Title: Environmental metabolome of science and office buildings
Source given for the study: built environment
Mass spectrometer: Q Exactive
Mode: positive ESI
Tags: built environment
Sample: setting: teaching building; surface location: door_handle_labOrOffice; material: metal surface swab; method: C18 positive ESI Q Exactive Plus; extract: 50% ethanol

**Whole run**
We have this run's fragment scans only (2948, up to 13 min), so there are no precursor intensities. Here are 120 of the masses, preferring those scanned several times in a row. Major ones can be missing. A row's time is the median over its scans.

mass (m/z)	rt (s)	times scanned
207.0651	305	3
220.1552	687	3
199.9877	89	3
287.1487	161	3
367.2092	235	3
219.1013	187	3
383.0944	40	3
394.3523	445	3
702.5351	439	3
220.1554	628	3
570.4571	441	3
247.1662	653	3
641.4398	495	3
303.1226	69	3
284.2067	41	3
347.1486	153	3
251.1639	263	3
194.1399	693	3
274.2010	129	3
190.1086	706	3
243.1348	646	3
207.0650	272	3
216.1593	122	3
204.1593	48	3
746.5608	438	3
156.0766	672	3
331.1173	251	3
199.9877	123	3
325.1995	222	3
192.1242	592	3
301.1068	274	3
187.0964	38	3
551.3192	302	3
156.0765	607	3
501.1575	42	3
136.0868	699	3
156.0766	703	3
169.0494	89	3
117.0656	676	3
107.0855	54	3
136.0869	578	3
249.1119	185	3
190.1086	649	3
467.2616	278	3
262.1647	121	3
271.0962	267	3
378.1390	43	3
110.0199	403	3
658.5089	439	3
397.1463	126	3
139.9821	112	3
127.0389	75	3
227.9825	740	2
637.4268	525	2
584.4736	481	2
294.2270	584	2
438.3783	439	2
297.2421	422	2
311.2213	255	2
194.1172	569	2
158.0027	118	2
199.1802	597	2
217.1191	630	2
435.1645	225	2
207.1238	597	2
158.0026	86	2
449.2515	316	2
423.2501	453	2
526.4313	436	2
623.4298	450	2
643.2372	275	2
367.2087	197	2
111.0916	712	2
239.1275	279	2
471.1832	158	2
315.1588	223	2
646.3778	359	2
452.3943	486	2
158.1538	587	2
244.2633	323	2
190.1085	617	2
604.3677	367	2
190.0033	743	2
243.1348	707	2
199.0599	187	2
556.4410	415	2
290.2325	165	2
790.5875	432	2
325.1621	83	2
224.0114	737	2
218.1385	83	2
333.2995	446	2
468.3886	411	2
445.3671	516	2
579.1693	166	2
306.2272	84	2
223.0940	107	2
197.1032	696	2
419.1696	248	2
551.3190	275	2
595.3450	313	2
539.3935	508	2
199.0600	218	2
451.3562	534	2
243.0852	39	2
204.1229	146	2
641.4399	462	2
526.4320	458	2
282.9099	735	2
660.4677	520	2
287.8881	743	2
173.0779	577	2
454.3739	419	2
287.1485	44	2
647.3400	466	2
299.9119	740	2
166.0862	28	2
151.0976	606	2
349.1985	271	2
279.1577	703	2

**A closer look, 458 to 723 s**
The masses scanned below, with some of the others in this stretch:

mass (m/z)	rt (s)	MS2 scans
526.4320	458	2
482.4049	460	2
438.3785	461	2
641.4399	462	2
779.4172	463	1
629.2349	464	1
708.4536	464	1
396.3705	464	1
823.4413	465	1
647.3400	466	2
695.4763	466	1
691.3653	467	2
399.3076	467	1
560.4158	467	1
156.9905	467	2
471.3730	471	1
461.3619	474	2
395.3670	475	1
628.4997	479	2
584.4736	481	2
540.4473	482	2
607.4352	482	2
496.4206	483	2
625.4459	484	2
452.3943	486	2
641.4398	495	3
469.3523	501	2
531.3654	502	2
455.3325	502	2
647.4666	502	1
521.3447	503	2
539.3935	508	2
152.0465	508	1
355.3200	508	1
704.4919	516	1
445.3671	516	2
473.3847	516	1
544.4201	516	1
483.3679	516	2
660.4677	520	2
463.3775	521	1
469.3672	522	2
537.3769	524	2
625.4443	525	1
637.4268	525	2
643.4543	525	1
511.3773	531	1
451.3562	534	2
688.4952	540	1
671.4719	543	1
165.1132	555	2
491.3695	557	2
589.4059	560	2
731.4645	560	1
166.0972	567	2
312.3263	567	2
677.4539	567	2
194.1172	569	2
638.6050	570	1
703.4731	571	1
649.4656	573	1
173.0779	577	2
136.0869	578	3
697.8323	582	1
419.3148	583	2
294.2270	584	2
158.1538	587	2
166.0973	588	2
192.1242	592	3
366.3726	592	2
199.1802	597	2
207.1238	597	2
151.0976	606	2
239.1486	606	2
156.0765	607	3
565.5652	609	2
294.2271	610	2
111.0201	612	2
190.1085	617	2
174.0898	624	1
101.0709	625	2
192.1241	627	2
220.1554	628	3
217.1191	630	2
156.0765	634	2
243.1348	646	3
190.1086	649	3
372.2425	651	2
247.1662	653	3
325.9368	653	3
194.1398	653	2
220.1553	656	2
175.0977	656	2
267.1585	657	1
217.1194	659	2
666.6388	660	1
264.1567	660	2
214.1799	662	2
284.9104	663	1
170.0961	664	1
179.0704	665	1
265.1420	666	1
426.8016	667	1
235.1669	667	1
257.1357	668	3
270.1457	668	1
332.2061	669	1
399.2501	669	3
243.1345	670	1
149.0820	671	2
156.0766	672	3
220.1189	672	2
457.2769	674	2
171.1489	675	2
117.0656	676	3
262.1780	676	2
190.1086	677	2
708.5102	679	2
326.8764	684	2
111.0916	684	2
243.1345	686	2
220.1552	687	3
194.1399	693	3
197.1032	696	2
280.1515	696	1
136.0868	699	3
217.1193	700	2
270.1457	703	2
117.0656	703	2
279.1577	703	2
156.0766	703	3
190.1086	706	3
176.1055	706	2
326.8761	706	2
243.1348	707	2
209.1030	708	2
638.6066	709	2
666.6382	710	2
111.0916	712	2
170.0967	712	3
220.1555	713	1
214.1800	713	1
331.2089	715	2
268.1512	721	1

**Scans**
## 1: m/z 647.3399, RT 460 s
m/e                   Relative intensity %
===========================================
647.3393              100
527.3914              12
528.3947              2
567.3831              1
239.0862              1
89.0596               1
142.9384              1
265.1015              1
Mass differences fit SO3 to 567.3831. By mass alone: 89.0596 C4H9O2+.

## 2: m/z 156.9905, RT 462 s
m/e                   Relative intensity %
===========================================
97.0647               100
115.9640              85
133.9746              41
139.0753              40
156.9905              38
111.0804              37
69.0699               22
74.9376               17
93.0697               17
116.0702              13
Reads as inorganic or metal-containing ion. A better scan would help confirm this.

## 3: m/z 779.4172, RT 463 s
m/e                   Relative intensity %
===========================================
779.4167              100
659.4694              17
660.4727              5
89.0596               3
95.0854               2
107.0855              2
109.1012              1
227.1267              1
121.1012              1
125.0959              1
By mass alone: 125.0959 C8H13O+, 121.1012 C9H13+, 109.1012 C8H13+, 107.0855 C8H11+, 95.0854 C7H11+, 89.0596 C4H9O2+. Possible markers: 89.0596 (polyethylene glycol unit).

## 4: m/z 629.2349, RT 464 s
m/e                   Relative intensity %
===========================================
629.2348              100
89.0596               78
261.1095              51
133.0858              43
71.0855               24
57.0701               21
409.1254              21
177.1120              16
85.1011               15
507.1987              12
Ion C34H38NaO10+, likely [M+Na]+ of C34H38O10; structure open. A better scan would help confirm this.
Fragment ions: 629.2348 precursor; 507.1987 C27H32NaO8+; 409.1254 C21H22NaO7+; 261.1095 C13H18NaO4+; 85.1011 C6H13+; 71.0855 C5H11+; 57.0701 C4H9+

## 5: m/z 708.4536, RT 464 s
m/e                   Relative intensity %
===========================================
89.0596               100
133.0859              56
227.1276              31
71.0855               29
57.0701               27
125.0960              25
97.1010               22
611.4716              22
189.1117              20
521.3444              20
Ion C32H70NO13S+, likely [M+NH4]+ of C32H66O13S; structure open. A better scan would help confirm this.
Fragment ions: 611.4716 C32H67O10+; 227.1276 C12H19O4+; 189.1117 C9H17O4+; 133.0859 C6H13O3+; 125.0960 C8H13O+; 97.1010 C7H13+; 89.0596 C4H9O2+; 71.0855 C5H11+; 57.0701 C4H9+
Ranked candidates for C32H66O13S [M+NH4]+: CCCCCCCCCCCCCCOCCOCCOCCOCCOCCOCCOCCOCCOCCOS(=O)(=O)O 38%; something else 62%

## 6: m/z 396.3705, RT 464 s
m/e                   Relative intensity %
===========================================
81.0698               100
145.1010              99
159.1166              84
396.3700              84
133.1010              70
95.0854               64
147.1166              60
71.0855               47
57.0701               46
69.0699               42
Ion C29H47+, likely [M+H-2H2O]+ of C29H50O2; structure open. Likely class: Steroids and steroid derivatives. What was isolated is the M+1 isotope of that ion.

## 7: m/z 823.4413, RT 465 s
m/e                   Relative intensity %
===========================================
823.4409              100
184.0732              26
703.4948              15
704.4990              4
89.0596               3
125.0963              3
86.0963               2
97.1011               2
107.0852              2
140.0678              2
By mass alone: 125.0963 C8H13O+, 107.0852 C8H11+, 97.1011 C7H13+, 89.0596 C4H9O2+, 86.0963 C5H12N+.

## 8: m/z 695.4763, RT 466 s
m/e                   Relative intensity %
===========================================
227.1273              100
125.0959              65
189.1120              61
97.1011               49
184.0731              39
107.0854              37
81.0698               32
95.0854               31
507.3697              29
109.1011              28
By mass alone: 125.0959 C8H13O+, 109.1011 C8H13+, 107.0854 C8H11+, 97.1011 C7H13+, 95.0854 C7H11+, 81.0698 C6H9+.

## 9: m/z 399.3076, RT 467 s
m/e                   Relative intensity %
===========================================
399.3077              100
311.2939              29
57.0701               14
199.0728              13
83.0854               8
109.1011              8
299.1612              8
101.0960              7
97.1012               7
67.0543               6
Best ion formula, uncertain: C21H44NaO5+.
Fragment ions: 399.3077 precursor; 311.2939 C20H39O2+; 109.1011 C8H13+; 101.0960 C6H13O+; 97.1012 C7H13+; 83.0854 C6H11+; 67.0543 C5H7+; 57.0701 C4H9+

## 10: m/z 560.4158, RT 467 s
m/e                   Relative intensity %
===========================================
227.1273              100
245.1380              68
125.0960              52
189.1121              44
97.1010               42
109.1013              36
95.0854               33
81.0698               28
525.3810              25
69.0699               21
Best ion formula, uncertain: C30H58NO8+.
Fragment ions: 245.1380 C12H21O5+; 227.1273 C12H19O4+; 189.1121 C9H17O4+; 125.0960 C8H13O+; 109.1013 C8H13+; 97.1010 C7H13+; 95.0854 C7H11+; 81.0698 C6H9+; 69.0699 C5H9+

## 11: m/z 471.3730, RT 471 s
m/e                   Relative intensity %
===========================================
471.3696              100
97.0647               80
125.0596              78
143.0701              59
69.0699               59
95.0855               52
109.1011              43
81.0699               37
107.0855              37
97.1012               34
By mass alone: 143.0701 C7H11O3+, 125.0596 C7H9O2+, 109.1011 C8H13+, 107.0855 C8H11+, 97.1012 C7H13+, 97.0647 C6H9O+, 95.0855 C7H11+, 81.0699 C6H9+, 69.0699 C5H9+.

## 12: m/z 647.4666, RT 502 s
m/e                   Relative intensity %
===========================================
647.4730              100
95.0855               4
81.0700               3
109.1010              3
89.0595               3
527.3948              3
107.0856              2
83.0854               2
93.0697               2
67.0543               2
By mass alone: 109.1010 C8H13+, 107.0856 C8H11+, 95.0855 C7H11+, 93.0697 C7H9+, 89.0595 C4H9O2+, 83.0854 C6H11+, 81.0700 C6H9+, 67.0543 C5H7+. Possible markers: 89.0595 (polyethylene glycol unit).

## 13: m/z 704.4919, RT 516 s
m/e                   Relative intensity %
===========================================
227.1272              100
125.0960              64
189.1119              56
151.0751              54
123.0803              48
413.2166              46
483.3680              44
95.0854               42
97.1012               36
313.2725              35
Best ion formula, uncertain: C37H70NO11+.
Fragment ions: 483.3680 C28H51O6+; 313.2725 C19H37O3+; 227.1272 C12H19O4+; 189.1119 C9H17O4+; 151.0751 C9H11O2+; 125.0960 C8H13O+; 123.0803 C8H11O+; 97.1012 C7H13+; 95.0854 C7H11+

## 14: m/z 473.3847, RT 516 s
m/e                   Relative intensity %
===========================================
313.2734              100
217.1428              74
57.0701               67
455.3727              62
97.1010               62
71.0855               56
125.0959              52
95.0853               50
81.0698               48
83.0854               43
Best ion formula, uncertain: C27H53O6+.
Fragment ions: 455.3727 C27H51O5+; 313.2734 C19H37O3+; 217.1428 C11H21O4+; 125.0959 C8H13O+; 97.1010 C7H13+; 95.0853 C7H11+; 83.0854 C6H11+; 81.0698 C6H9+; 71.0855 C5H11+; 57.0701 C4H9+

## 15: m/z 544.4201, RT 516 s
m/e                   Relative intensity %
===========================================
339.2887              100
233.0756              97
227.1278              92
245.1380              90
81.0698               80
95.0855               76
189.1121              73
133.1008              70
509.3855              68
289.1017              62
Best ion formula, uncertain: C30H58NO7+.
Fragment ions: 339.2887 C21H39O3+; 245.1380 C12H21O5+; 227.1278 C12H19O4+; 189.1121 C9H17O4+; 133.1008 C10H13+; 95.0855 C7H11+; 81.0698 C6H9+

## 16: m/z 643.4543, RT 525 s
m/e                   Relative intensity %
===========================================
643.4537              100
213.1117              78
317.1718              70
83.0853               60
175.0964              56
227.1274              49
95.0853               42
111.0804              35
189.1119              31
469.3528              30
By mass alone: 111.0804 C7H11O+, 95.0853 C7H11+, 83.0853 C6H11+. Candidate ion formulas, none certain: C37H64NaO7+ 0.17.

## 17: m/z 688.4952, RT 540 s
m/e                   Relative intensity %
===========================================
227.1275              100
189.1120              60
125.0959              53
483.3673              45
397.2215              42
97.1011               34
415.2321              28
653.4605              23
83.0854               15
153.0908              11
By mass alone: 153.0908 C9H13O2+, 125.0959 C8H13O+, 97.1011 C7H13+, 83.0854 C6H11+.

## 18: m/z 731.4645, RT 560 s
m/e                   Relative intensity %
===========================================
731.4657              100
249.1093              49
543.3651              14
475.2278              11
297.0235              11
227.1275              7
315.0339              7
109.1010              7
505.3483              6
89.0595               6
By mass alone: 109.1010 C8H13+, 89.0595 C4H9O2+.

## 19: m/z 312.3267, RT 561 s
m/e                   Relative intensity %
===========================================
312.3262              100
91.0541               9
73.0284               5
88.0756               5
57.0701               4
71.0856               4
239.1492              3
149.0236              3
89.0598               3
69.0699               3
Ion formula C20H42NO+; adduct and structure open.
Fragment ions: 312.3262 precursor; 88.0756 C4H10NO+; 71.0856 C5H11+; 69.0699 C5H9+; 57.0701 C4H9+

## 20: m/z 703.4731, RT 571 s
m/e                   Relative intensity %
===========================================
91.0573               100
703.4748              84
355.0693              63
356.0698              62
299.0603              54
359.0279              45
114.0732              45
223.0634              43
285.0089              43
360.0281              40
Reads as siloxane background ion.

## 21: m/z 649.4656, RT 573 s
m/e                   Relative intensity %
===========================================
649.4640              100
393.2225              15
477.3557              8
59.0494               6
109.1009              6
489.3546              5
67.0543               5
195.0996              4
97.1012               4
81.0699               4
Ion C36H66NaO8+, likely [M+Na]+ of C36H66O8; structure open.
Fragment ions: 649.4640 precursor; 489.3546 C28H50NaO5+; 195.0996 C9H16NaO3+; 109.1009 C8H13+; 97.1012 C7H13+; 81.0699 C6H9+; 67.0543 C5H7+; 59.0494 C3H7O+

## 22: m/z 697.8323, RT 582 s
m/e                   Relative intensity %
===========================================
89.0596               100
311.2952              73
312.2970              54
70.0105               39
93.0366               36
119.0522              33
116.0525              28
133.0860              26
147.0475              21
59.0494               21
By mass alone: 133.0860 C6H13O3+, 89.0596 C4H9O2+, 59.0494 C3H7O+. Possible markers: 133.0860 (polyethylene glycol unit), 89.0596 (polyethylene glycol unit).

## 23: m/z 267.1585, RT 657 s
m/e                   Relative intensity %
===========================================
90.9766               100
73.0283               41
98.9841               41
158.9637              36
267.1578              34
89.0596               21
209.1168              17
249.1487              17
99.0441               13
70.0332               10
Mass differences fit H2O to 249.1487. By mass alone: 99.0441 C5H7O2+, 89.0596 C4H9O2+, 73.0283 C3H5O2+. Possible markers: 89.0596 (polyethylene glycol unit).

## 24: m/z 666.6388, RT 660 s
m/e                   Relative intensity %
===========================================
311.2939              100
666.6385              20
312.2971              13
Best ion formula, uncertain: C42H84NO4+. Likely class: Fatty Acyls.
Fragment ions: 666.6385 precursor; 311.2939 C20H39O2+

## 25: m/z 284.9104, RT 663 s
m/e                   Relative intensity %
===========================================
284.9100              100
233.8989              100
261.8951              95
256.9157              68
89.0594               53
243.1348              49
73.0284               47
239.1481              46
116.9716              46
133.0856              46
Reads as inorganic or metal-containing ion.

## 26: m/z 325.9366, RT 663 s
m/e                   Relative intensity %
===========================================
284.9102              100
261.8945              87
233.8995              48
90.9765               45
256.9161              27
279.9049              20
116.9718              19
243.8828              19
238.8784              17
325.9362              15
Reads as inorganic or metal-containing ion.

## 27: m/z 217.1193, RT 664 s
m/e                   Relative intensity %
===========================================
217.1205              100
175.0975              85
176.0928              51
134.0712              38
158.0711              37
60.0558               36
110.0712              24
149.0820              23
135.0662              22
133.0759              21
Best ion formula, uncertain: C10H13N6+.
Fragment ions: 217.1205 precursor; 176.0928 C8H10N5+; 175.0975 C9H11N4+; 158.0711 C9H8N3+; 149.0820 C7H9N4+; 135.0662 C6H7N4+; 134.0712 C7H8N3+; 133.0759 C8H9N2+; 110.0712 C5H8N3+

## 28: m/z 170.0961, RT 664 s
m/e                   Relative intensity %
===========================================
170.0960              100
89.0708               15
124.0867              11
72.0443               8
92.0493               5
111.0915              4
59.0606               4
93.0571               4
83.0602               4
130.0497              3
Best ion formula, uncertain: C12H12N+.

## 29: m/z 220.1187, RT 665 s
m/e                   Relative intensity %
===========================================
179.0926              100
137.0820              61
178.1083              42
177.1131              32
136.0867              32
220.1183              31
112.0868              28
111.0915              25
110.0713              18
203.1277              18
Best ion formula, uncertain: C10H14N5O+.
Fragment ions: 220.1183 precursor; 179.0926 C8H11N4O+; 178.1083 C8H12N5+; 137.0820 C6H9N4+; 136.0867 C7H10N3+; 112.0868 C5H10N3+; 111.0915 C6H11N2+; 110.0713 C5H8N3+

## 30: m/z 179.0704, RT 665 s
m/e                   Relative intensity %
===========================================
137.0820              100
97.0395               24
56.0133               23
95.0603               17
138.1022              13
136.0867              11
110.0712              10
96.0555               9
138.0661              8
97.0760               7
Best ion formula, uncertain: C10H11O3+. The call may need more than this one scan. Some main peaks are unassigned, so the spectrum may be mixed.

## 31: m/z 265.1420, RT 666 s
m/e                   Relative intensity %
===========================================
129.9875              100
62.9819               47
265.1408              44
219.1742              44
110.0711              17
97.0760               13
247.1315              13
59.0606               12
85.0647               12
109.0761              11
Mass differences fit H2O to 247.1315. By mass alone: 110.0711 C5H8N3+, 109.0761 C6H9N2+, 97.0760 C5H9N2+, 85.0647 C5H9O+, 59.0606 C2H7N2+. Possible markers: 110.0711 (histidine immonium).

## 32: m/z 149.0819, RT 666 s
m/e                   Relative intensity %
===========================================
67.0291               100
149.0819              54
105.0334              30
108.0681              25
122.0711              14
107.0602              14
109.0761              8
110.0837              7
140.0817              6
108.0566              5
Ion C7H9N4+, likely [M+H]+ of C7H8N4; structure open.
Fragment ions: 149.0819 precursor; 122.0711 C6H8N3+; 109.0761 C6H9N2+; 108.0681 C6H8N2+•; 107.0602 C6H7N2+; 67.0291 C3H3N2+
Ranked candidates for C7H8N4 [M+H]+: (4,6-Dimethylpyrimidin-2-yl)cyanamide, Cc1cc(C)nc(NC#N)n1 18%; (2,6-dimethylpyrimidin-4-yl)cyanamide, Cc1cc(NC#N)nc(C)n1 10%; 5,7-dimethyl-[1,2,4]triazolo[1,5-a]pyrimidine, Cc1cc(C)n2ncnc2n1 6%; something else 66%

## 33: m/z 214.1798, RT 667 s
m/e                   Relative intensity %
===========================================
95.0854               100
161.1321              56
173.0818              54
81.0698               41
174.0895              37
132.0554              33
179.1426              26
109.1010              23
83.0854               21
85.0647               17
Ion C12H24NO2+, likely [M+NH4]+ of C12H20O2; structure open.
Fragment ions: 179.1426 C12H19O+; 161.1321 C12H17+; 109.1010 C8H13+; 95.0854 C7H11+; 85.0647 C5H9O+; 83.0854 C6H11+; 81.0698 C6H9+

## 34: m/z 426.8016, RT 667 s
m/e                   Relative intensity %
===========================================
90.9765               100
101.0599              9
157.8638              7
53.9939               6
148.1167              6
Reads as inorganic or metal-containing ion.

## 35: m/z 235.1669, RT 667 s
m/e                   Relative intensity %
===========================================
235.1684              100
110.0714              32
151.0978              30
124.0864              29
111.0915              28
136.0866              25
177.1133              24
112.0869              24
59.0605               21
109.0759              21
By mass alone: 151.0978 C7H11N4+, 136.0866 C7H10N3+, 124.0864 C6H10N3+, 112.0869 C5H10N3+, 110.0714 C5H8N3+, 59.0605 C2H7N2+. Possible markers: 110.0714 (histidine immonium). Candidate ion formulas, none certain: C11H19N6+ 0.44.

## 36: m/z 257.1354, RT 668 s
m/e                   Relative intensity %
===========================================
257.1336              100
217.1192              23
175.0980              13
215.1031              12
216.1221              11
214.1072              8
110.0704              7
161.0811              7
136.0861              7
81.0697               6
By mass alone: 161.0811 C7H13O4+, 81.0697 C6H9+.

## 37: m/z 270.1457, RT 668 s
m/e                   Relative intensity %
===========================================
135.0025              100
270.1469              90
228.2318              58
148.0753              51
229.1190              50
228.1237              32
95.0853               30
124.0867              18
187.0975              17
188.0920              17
By mass alone: 124.0867 C6H10N3+, 95.0853 C7H11+.

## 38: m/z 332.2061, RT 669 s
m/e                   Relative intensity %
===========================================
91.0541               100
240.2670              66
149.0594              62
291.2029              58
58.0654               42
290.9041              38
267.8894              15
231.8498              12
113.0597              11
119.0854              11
Best ion formula, uncertain: C16H30NO6+. The call may need more than this one scan.
Fragment ions: 149.0594 C9H9O2+; 119.0854 C9H11+; 113.0597 C6H9O2+; 91.0541 C7H7+; 58.0654 C3H8N+

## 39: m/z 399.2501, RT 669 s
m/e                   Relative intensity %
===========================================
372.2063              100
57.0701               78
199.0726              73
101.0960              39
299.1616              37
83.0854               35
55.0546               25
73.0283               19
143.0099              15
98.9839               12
[M+H]+ of C18H39O7P: Tri(butoxyethyl)phosphate, CCCCOCCOP(=O)(OCCOCCCC)OCCOCCCC. Likely class: Organic phosphoric acids and derivatives.
Fragment ions: 299.1616 C12H28O6P+ (*OP(=O)(OCCOCCCC)OCCOCCCC); 199.0726 C6H16O5P+; 143.0099 C2H8O5P+; 101.0960 C6H13O+ (*CCOCCCC); 98.9839 H4O4P+; 83.0854 C6H11+; 73.0283 C3H5O2+; 57.0701 C4H9+ (*CCCC); 55.0546 C4H7+
Ranked candidates for C18H39O7P [M+H]+: Tri(butoxyethyl)phosphate, CCCCOCCOP(=O)(OCCOCCCC)OCCOCCCC 94%; something else 6%

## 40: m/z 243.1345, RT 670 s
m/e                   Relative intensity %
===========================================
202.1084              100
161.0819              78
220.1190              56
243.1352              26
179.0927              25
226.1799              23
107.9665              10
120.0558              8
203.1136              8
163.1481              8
Best ion formula, uncertain: C12H15N6+. Another ion of the same compound would help confirm this.
Fragment ions: 243.1352 precursor; 202.1084 C10H12N5+; 161.0819 C8H9N4+; 120.0558 C6H6N3+

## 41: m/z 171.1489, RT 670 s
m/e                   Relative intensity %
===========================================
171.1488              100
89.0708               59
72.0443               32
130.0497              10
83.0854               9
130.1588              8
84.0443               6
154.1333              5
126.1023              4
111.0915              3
Ion C9H19N2O+, likely [M+H]+ of C9H18N2O; structure open.
Fragment ions: 171.1488 precursor; 111.0915 C6H11N2+; 89.0708 C3H9N2O+; 84.0443 C4H6NO+; 83.0854 C6H11+; 72.0443 C3H6NO+
Ranked candidates for C9H18N2O [M+H]+: 3-Cyclohexyl-1,1-dimethylurea, CN(C)C(=O)NC1CCCCC1 14%; something else 86%

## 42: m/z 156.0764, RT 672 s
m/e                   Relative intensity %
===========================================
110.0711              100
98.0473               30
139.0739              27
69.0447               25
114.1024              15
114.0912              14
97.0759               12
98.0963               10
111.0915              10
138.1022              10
[M+H]+ of C6H9N3O2, probably histidine, NC(Cc1c[nH]cn1)C(=O)O.
Fragment ions: 139.0739 C6H9N3O+•; 110.0711 C5H8N3+ histidine immonium; 97.0759 C5H9N2+; 69.0447 C3H5N2+
Ranked candidates for C6H9N3O2 [M+H]+: histidine, NC(Cc1c[nH]cn1)C(=O)O 76%; something else 24%

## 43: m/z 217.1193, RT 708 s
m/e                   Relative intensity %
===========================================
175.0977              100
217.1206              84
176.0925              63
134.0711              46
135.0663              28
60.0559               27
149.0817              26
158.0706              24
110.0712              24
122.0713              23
Best ion formula, uncertain: C10H13N6+.
Fragment ions: 217.1206 precursor; 176.0925 C8H10N5+; 175.0977 C9H11N4+; 158.0706 C9H8N3+; 149.0817 C7H9N4+; 135.0663 C6H7N4+; 134.0711 C7H8N3+; 122.0713 C6H8N3+; 110.0712 C5H8N3+

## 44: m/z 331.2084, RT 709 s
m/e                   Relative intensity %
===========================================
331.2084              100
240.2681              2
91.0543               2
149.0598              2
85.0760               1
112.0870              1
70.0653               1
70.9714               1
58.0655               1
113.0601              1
Best ion formula, uncertain: C13H27N6O4+. The call may need more than this one scan.
Fragment ions: 331.2084 precursor; 149.0598 C9H9O2+; 113.0601 C6H9O2+; 112.0870 C5H10N3+; 91.0543 C7H7+; 85.0760 C4H9N2+; 70.0653 C4H8N+; 58.0655 C3H8N+

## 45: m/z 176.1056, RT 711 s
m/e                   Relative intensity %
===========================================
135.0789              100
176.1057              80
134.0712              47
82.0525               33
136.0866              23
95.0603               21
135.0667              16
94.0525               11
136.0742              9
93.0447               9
By mass alone: 136.0866 C7H10N3+, 135.0667 C6H7N4+, 134.0712 C7H8N3+.

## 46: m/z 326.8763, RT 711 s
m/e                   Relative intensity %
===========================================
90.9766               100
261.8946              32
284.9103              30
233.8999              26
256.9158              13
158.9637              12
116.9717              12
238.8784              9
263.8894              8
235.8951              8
Reads as inorganic or metal-containing ion.

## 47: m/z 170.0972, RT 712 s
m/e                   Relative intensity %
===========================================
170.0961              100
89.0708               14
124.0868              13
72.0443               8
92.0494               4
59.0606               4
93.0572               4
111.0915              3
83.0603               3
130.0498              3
Mass differences fit C6H6 to 92.0494. By mass alone: 92.0494 C6H6N+.

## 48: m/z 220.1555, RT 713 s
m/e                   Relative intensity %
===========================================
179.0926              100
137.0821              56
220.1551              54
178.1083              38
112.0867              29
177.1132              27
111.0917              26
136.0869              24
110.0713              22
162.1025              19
Best ion formula, uncertain: C11H18N5+.
Fragment ions: 220.1551 precursor; 178.1083 C8H12N5+; 162.1025 C9H12N3+; 137.0821 C6H9N4+; 136.0869 C7H10N3+; 112.0867 C5H10N3+; 111.0917 C6H11N2+; 110.0713 C5H8N3+

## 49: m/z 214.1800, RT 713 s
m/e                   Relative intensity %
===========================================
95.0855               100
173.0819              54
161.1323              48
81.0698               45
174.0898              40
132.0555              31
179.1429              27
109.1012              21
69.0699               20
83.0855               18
Ion C12H24NO2+, likely [M+NH4]+ of C12H20O2; structure open.
Fragment ions: 179.1429 C12H19O+; 161.1323 C12H17+; 109.1012 C8H13+; 95.0855 C7H11+; 83.0855 C6H11+; 81.0698 C6H9+; 69.0699 C5H9+

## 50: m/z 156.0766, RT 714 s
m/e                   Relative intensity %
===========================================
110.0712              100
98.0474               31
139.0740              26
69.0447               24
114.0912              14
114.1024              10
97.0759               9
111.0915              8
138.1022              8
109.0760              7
[M+H]+ of C6H9N3O2, probably histidine, NC(Cc1c[nH]cn1)C(=O)O.
Fragment ions: 139.0740 C6H9N3O+•; 110.0712 C5H8N3+ histidine immonium; 97.0759 C5H9N2+; 69.0447 C3H5N2+
Ranked candidates for C6H9N3O2 [M+H]+: histidine, NC(Cc1c[nH]cn1)C(=O)O 77%; something else 23%

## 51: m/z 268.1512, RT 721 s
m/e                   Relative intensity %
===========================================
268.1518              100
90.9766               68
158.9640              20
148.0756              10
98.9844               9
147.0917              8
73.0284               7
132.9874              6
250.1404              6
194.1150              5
By mass alone: 73.0284 C3H5O2+.

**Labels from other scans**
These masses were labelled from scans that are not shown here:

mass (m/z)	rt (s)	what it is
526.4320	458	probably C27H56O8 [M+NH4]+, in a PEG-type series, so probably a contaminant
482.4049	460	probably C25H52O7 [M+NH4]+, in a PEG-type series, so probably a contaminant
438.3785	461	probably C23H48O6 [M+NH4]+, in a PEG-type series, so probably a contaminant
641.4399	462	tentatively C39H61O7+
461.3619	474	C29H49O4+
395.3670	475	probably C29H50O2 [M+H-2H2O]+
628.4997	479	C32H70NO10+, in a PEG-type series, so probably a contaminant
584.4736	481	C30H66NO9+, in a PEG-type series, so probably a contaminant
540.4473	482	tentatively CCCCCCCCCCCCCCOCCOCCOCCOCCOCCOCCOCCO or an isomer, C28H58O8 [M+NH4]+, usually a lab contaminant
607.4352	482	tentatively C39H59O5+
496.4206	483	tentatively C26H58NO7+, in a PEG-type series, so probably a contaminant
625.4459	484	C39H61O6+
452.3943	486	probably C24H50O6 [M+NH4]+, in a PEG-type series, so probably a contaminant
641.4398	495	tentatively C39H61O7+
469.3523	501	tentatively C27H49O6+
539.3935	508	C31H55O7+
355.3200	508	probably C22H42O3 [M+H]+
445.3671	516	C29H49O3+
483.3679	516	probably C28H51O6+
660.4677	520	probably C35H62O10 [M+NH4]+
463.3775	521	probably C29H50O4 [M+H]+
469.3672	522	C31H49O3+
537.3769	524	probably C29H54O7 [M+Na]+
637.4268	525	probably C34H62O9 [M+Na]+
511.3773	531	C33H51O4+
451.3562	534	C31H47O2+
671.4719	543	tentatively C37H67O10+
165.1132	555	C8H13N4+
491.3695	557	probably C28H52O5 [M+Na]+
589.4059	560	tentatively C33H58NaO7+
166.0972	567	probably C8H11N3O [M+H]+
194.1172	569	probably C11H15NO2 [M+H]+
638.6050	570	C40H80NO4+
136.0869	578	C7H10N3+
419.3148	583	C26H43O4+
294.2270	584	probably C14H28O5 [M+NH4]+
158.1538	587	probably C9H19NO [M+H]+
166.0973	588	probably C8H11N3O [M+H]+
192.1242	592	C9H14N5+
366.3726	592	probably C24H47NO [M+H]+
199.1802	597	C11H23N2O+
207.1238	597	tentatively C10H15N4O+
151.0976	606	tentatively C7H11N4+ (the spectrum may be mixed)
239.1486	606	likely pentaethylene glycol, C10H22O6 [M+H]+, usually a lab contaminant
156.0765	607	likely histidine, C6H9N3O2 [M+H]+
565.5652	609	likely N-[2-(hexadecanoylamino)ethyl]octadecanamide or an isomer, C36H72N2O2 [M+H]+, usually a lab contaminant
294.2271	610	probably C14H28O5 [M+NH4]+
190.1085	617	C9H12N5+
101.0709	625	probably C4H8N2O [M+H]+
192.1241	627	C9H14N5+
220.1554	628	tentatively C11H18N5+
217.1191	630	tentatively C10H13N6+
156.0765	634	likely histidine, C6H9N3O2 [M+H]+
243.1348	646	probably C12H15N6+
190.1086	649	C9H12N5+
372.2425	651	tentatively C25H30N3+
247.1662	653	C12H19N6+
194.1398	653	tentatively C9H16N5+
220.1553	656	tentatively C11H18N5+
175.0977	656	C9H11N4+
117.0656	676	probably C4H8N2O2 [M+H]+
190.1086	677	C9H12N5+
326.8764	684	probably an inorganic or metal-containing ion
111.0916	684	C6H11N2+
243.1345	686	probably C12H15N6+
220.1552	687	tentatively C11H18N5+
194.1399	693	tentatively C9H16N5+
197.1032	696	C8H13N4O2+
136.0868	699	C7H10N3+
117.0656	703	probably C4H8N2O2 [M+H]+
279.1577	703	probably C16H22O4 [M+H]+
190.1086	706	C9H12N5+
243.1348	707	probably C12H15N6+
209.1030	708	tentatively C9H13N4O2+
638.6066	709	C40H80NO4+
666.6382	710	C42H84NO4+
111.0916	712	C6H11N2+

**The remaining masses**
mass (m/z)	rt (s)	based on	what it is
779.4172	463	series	likely an ethoxylated polymer, in a series with steps of C2H4O
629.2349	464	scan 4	probably C34H38O10 [M+Na]+
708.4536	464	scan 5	probably C32H66O13S [M+NH4]+
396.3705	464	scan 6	perhaps an isotope peak of C29H47+
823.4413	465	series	likely an ethoxylated polymer, in a series with steps of C2H4O
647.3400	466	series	likely an ethoxylated polymer, in a series with steps of C2H4O
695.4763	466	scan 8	unknown
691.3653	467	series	likely an ethoxylated polymer, in a series with steps of C2H4O
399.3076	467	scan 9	tentatively C21H44NaO5+
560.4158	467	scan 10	tentatively C30H58NO8+
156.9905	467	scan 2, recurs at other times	probably an inorganic or metal-containing ion (perhaps background, or a peak's tail)
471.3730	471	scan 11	unknown
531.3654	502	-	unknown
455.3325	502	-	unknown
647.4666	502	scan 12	unknown
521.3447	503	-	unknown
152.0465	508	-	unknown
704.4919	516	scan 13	tentatively C37H70NO11+
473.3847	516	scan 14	tentatively C27H53O6+
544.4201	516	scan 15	tentatively C30H58NO7+
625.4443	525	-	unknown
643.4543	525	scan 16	unknown
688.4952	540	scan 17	unknown
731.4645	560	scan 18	unknown
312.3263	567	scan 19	C20H42NO+
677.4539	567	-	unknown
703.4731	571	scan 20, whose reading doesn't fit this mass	unknown
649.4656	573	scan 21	probably C36H66O8 [M+Na]+
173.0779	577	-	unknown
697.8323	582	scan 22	unknown
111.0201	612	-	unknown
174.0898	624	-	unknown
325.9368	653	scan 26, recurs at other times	probably an inorganic or metal-containing ion (perhaps background, or a peak's tail)
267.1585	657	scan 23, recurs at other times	unknown (perhaps background, or a peak's tail)
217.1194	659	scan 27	tentatively C10H13N6+
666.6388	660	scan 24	tentatively C42H84NO4+
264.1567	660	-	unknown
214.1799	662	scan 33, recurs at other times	probably C12H20O2 [M+NH4]+ (perhaps background, or a peak's tail)
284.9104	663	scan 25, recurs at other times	probably an inorganic or metal-containing ion (perhaps background, or a peak's tail)
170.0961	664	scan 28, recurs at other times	tentatively C12H12N+ (perhaps background, or a peak's tail)
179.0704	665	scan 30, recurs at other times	tentatively C10H11O3+ (the spectrum may be mixed) (perhaps background, or a peak's tail)
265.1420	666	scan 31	unknown
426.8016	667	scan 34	probably an inorganic or metal-containing ion
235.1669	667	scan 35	unknown
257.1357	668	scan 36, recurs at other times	unknown (perhaps background, or a peak's tail)
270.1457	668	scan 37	unknown
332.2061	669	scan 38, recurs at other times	tentatively C16H30NO6+ (perhaps background, or a peak's tail)
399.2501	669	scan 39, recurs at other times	Tri(butoxyethyl)phosphate, C18H39O7P [M+H]+, usually a lab contaminant (perhaps background, or a peak's tail)
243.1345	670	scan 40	tentatively C12H15N6+
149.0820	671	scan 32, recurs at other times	probably C7H8N4 [M+H]+ (perhaps background, or a peak's tail)
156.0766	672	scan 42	likely histidine, C6H9N3O2 [M+H]+
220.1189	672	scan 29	tentatively C10H14N5O+
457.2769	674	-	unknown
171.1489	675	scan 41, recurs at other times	probably C9H18N2O [M+H]+ (perhaps background, or a peak's tail)
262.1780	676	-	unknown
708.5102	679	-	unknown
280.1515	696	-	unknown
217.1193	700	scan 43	tentatively C10H13N6+
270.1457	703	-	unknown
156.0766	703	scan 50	likely histidine, C6H9N3O2 [M+H]+
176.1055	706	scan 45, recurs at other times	unknown (perhaps background, or a peak's tail)
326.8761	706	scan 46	probably an inorganic or metal-containing ion
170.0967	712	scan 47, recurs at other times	unknown (perhaps background, or a peak's tail)
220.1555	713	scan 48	tentatively C11H18N5+
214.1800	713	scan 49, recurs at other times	probably C12H20O2 [M+NH4]+ (perhaps background, or a peak's tail)
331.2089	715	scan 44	tentatively C13H27N6O4+
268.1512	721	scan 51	unknown